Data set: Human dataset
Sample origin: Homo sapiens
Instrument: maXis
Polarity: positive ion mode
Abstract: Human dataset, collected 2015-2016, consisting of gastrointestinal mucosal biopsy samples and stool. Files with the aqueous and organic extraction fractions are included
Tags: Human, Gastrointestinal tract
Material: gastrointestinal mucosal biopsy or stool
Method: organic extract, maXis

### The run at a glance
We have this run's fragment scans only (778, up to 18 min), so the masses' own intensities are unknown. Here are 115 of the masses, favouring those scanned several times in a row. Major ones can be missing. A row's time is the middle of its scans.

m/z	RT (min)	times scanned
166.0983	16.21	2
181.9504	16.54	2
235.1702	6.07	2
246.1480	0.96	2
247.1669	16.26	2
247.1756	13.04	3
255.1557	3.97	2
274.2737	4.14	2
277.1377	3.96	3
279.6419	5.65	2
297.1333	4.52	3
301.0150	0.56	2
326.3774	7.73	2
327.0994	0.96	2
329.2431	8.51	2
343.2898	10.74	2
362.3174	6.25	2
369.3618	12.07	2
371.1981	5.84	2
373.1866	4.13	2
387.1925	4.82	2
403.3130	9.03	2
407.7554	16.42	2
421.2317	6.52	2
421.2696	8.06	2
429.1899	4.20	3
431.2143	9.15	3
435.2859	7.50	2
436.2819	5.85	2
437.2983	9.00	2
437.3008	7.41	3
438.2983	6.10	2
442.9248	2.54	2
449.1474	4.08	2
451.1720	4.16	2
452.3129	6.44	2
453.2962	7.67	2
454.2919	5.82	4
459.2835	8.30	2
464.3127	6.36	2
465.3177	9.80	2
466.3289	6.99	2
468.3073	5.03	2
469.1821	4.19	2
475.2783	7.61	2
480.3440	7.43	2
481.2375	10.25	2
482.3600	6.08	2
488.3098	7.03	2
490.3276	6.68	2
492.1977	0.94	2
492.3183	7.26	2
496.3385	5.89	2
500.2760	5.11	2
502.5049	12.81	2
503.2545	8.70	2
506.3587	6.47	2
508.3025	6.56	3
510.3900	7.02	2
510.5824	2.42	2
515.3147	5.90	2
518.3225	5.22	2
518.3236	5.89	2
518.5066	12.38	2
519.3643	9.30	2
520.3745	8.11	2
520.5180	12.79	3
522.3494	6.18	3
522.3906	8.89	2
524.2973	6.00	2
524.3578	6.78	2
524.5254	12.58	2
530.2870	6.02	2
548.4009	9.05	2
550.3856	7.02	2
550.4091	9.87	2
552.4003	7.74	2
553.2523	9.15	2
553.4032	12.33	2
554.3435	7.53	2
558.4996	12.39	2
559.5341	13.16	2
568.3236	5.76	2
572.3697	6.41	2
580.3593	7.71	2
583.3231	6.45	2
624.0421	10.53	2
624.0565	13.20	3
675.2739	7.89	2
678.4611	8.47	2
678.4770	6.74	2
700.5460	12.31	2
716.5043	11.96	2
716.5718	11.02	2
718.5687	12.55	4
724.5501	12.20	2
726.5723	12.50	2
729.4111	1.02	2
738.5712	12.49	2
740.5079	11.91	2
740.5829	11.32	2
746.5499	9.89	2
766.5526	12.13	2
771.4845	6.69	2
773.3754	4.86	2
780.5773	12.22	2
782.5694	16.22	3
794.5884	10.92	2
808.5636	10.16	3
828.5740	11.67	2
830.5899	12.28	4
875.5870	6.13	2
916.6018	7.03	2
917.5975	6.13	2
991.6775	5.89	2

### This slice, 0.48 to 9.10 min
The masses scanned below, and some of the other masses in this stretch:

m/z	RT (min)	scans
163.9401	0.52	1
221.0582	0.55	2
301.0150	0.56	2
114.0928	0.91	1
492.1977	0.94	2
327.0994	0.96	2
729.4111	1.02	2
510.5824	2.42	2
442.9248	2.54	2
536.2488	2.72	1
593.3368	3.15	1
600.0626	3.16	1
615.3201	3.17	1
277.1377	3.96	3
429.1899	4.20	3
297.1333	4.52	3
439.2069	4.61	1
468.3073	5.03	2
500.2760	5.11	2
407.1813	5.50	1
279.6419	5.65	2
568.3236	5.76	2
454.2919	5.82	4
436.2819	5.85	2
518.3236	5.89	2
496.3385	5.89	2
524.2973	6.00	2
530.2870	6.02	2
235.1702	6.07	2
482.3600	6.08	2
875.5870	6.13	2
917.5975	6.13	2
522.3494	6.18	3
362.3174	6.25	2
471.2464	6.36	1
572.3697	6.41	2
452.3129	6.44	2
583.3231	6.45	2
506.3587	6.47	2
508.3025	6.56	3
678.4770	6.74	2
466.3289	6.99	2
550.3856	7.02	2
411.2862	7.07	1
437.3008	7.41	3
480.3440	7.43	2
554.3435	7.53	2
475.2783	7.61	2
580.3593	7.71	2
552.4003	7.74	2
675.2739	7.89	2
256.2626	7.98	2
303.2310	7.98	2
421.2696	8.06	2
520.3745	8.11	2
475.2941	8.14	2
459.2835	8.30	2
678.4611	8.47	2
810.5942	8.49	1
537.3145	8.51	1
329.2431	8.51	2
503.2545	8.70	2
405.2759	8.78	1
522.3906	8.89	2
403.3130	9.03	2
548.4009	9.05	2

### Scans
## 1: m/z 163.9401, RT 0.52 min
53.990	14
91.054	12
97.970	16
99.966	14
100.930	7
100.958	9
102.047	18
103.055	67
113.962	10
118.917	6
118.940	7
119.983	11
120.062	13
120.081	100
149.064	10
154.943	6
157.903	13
No confident formula. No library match.

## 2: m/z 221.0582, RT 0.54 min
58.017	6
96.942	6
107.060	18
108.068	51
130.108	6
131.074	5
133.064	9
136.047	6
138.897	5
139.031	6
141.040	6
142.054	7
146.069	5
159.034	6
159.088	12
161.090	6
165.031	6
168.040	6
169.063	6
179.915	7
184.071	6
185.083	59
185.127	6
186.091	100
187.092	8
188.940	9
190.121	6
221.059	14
C10H10ClN4+; most likely C10H9ClN4 as [M+H]+. No structure assigned. Estimated probability 0.78.
Assigned peaks: 107.060 C6H7N2+; 139.031 C8H8Cl+; 185.083 C10H9N4+; 221.059 precursor

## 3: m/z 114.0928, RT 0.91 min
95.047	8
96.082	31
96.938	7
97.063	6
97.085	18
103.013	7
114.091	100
Precursor loses H2O to 96.082. Small ions: 96.082 C6H10N+. No confident formula. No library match.

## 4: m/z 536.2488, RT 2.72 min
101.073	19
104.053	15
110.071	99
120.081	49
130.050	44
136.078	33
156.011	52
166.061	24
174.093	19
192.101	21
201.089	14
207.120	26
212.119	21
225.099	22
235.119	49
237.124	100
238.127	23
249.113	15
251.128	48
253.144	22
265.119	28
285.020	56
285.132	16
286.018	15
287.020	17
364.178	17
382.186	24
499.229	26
Small ions: 130.050 C5H8NO3+, 120.081 C8H10N+. No confident formula. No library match.

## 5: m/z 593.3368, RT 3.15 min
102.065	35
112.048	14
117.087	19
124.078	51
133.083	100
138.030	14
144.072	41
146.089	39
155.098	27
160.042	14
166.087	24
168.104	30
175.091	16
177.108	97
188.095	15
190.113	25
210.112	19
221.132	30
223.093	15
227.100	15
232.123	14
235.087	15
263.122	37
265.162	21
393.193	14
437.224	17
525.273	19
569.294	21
Precursor loses C5H8 to 525.273. Small ions: 102.065 C3H8N3O+. No confident formula. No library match.

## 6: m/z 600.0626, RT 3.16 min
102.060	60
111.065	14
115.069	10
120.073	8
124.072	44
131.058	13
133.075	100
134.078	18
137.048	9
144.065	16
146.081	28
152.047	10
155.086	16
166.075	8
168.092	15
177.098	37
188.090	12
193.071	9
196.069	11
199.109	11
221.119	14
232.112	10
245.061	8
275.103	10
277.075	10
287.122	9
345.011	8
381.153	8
Small ions: 146.081 C6H12NO3+. No confident formula. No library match.

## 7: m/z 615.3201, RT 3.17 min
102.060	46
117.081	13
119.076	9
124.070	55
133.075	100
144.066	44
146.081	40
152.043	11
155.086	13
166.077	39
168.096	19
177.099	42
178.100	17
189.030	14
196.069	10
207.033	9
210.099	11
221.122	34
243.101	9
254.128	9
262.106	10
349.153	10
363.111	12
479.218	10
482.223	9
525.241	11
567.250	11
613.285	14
Small ions: 155.086 C12H11+, 146.081 C6H12NO3+. No confident formula. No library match.

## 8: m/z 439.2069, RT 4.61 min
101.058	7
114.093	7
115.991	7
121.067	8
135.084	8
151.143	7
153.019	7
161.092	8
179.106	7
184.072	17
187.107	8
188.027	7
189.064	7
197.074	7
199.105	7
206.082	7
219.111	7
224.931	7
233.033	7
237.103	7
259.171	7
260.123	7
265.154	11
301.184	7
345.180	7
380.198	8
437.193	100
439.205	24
Small ions: 161.092 C6H13N2O3+, 114.093 C6H12NO+. No confident formula. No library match.

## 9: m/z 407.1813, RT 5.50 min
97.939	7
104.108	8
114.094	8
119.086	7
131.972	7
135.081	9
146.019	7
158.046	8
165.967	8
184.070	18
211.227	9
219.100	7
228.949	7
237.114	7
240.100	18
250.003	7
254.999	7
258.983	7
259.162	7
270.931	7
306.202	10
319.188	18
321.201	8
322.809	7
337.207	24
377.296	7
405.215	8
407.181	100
Small ions: 119.086 C9H11+, 104.108 C5H14NO+. No confident formula. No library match.

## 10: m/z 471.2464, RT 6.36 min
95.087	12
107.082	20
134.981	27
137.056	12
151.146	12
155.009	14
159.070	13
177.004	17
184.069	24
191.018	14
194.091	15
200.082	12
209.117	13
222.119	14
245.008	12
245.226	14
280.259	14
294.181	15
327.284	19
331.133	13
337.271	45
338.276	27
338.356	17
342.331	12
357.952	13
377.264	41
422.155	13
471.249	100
Small ions: 95.087 C7H11+. No confident formula. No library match.

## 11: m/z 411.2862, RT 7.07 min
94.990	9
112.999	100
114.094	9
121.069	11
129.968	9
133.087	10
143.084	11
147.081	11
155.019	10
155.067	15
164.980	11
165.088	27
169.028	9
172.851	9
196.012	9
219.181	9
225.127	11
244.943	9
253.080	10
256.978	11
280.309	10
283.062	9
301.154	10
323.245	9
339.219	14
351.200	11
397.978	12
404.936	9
Ion formula probably C20H44O6P+.

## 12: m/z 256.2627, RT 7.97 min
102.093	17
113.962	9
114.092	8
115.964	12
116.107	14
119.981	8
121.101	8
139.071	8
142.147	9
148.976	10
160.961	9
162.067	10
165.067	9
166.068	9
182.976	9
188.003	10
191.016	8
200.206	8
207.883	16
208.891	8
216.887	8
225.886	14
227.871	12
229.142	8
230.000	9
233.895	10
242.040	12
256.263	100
Ion formula probably C16H34NO+.

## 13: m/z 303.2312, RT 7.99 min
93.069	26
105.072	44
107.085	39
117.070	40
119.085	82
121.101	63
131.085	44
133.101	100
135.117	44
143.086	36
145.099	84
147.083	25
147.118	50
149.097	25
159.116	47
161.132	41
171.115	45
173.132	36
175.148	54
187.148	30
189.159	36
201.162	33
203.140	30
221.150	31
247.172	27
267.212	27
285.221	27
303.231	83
Probably FA 20:5, C20H30O2, as [M+H]+. Estimated probability 0.83.
Assigned peaks: 93.069 C7H9+; 105.072 C8H9+; 107.085 C8H11+; 117.070 C9H9+; 119.085 C9H11+; 121.101 C9H13+; 131.085 C10H11+; 133.101 C10H13+; 135.117 C10H15+; 143.086 C11H11+; 147.118 C11H15+; 149.097 C10H13O+; 159.116 C12H15+; 161.132 C12H17+; 173.132 C13H17+; 175.148 C13H19+; 187.148 C14H19+; 247.172 C16H23O2+; 267.212 C20H27+; 285.221 C20H29O+; 303.231 precursor

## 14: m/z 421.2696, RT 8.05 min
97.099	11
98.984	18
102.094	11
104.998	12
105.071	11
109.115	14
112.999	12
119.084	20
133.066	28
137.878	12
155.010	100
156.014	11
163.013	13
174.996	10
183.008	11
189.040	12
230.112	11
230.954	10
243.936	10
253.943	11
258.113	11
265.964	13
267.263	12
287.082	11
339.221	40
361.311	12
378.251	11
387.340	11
Ion formula probably C21H42O6P+. A better scan would help confirm this.

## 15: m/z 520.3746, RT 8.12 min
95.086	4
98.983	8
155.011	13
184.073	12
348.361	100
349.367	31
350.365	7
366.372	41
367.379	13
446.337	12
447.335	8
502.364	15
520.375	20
Probably LPE O-22:2, C27H54NO6P, as [M+H]+. Estimated probability 0.85.
Assigned peaks: 95.086 C7H11+; 98.983 H4O4P+; 155.011 C3H8O5P+; 184.073 C5H15NO4P+; 348.361 C24H46N+; 366.372 C24H48NO+; 446.337 C24H49NO4P+; 502.364 C27H53NO5P+; 520.375 precursor

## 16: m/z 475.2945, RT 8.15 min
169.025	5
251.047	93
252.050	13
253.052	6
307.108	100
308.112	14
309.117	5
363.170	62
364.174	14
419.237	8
[M+H]+ of C28H43O4P; best candidate, uncertain: bis(2,4-ditert-butylphenyl) hydrogen phosphate, CC(C)(C)c1ccc(OP(=O)(O)Oc2ccc(C(C)(C)C)cc2C(C)(C)C)c(C(C)(C)C)c1. Estimated probability 0.55. Likely class: Organic phosphoric acids and derivatives.
Assigned peaks: 251.047 C12H12O4P+; 307.108 C16H20O4P+; 363.170 C20H28O4P+; 419.237 C24H36O4P+
Structure candidates for C28H43O4P [M+H]+, most likely first: 55% bis(2,4-ditert-butylphenyl) hydrogen phosphate, CC(C)(C)c1ccc(OP(=O)(O)Oc2ccc(C(C)(C)C)cc2C(C)(C)C)c(C(C)(C)C)c1; 45% not listed

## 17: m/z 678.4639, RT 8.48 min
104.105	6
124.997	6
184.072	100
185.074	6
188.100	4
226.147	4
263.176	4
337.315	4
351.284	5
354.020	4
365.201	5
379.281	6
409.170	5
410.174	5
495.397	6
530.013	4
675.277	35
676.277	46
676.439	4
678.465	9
Ion formula probably C35H69NO9P+. Estimated probability 0.87. Likely class: Glycerophospholipids. A better scan would help confirm this.
Assigned peaks: 184.072 C5H15NO4P+; 263.176 C13H28O3P+; 495.397 C30H56O3P+; 678.465 precursor

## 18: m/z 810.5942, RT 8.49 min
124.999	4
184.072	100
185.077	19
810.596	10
Ion formula probably C46H85NO8P+. Estimated probability 0.87. Likely class: Glycerophospholipids. A better scan would help confirm this.
Assigned peaks: 124.999 C2H6O4P+; 810.596 precursor

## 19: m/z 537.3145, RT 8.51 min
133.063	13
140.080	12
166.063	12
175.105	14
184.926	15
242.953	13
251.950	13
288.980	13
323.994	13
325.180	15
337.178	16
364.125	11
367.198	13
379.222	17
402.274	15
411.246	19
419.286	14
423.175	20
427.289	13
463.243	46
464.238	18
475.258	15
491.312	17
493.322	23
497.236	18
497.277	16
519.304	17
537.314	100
Precursor loses H2O to 519.304, CH2O2 to 491.312. No confident formula. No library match.

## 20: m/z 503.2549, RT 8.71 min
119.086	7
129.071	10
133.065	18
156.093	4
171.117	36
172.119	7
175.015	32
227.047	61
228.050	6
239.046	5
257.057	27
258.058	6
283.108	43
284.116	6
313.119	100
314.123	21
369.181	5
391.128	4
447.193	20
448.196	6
Ion formula probably C28H40O6P+. Estimated probability 0.52.
Assigned peaks: 119.086 C9H11+; 129.071 C10H9+; 133.065 C9H9O+; 171.117 C13H15+; 175.015 C6H8O4P+; 227.047 C10H12O4P+; 239.046 C11H12O4P+; 257.057 C11H14O5P+; 283.108 C14H20O4P+; 313.119 C15H22O5P+; 369.181 C19H30O5P+; 391.128 C20H24O6P+; 447.193 C24H32O6P+

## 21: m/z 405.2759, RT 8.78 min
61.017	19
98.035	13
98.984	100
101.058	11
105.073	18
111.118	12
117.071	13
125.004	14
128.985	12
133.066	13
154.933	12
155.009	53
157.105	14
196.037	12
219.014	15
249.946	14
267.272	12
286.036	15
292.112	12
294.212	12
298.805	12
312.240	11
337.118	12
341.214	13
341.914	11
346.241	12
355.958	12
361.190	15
Ion formula probably C21H42O5P+. Much of the strong signal is not assigned to this ion.

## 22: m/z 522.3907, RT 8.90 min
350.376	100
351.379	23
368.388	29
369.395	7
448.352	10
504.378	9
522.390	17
A weak lead: LPE O-22:1, C27H56NO6P, [M+H]+. Estimated probability 0.85.
Assigned peaks: 350.376 C24H48N+; 368.388 C24H50NO+; 448.352 C24H51NO4P+; 504.378 C27H55NO5P+; 522.390 precursor

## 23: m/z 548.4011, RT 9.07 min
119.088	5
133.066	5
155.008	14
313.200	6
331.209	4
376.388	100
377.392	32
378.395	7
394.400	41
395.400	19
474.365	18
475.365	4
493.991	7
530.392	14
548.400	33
Ion formula probably C29H59NO6P+. A better scan would help confirm this.

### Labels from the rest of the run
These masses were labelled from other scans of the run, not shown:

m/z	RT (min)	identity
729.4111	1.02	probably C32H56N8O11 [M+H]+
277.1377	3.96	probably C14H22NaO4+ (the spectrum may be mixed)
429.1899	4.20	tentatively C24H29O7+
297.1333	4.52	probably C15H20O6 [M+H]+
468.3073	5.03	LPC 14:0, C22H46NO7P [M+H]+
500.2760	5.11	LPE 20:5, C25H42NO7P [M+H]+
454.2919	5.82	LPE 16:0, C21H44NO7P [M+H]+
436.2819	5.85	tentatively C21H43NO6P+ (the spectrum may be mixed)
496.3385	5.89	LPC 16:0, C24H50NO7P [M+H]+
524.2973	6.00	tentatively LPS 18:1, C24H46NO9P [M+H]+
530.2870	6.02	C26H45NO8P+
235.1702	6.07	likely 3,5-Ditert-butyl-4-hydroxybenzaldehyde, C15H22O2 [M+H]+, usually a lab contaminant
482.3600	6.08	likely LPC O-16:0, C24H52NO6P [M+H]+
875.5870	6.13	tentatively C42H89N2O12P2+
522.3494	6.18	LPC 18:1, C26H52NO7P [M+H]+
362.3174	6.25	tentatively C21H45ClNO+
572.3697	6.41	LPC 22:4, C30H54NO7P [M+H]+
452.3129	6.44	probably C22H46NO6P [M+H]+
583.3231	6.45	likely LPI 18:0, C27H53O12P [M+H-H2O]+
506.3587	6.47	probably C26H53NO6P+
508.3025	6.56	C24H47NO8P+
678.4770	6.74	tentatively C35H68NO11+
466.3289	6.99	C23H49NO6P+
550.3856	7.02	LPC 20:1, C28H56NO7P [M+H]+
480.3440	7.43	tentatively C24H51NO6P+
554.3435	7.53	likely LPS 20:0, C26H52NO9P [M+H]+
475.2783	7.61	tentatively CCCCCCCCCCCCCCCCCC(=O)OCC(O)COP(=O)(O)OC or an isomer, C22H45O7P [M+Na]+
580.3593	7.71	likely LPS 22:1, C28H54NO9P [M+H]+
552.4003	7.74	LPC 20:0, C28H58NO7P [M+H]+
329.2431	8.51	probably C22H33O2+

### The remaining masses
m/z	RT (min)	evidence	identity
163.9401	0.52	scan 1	unassigned
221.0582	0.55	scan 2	probably C10H9ClN4 [M+H]+
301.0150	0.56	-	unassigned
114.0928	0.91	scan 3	unassigned
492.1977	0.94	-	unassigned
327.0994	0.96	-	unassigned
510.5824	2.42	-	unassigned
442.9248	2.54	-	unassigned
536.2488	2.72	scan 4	unassigned
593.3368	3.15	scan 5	unassigned
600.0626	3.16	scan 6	unassigned
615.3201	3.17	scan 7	unassigned
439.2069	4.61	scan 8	unassigned
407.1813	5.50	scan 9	unassigned
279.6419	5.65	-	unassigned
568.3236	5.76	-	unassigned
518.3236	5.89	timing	probably [M+Na]+ of the molecule that gives 496.3385 (LPC 16:0)
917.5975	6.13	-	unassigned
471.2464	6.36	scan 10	unassigned
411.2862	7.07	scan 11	tentatively C20H44O6P+
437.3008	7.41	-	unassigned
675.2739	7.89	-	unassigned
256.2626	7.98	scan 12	tentatively C16H34NO+
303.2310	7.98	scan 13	likely FA 20:5, C20H30O2 [M+H]+
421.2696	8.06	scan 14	tentatively C21H42O6P+
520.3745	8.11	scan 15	likely LPE O-22:2, C27H54NO6P [M+H]+
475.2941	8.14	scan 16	tentatively bis(2,4-ditert-butylphenyl) hydrogen phosphate, C28H43O4P [M+H]+, usually a lab contaminant
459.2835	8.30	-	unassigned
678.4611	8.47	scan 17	tentatively C35H69NO9P+
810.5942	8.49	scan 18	tentatively C46H85NO8P+
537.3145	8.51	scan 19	unassigned
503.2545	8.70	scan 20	tentatively C28H40O6P+
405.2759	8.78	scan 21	tentatively C21H42O5P+ (the spectrum may be mixed)
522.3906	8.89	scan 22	tentatively LPE O-22:1, C27H56NO6P [M+H]+
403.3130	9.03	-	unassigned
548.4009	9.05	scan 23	tentatively C29H59NO6P+

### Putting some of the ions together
- At 5.89 min, 2 masses probably come from one molecule, LPC 16:0 (C24H50NO7P): 496.3385 [M+H]+ and 518.3236 [M+Na]+.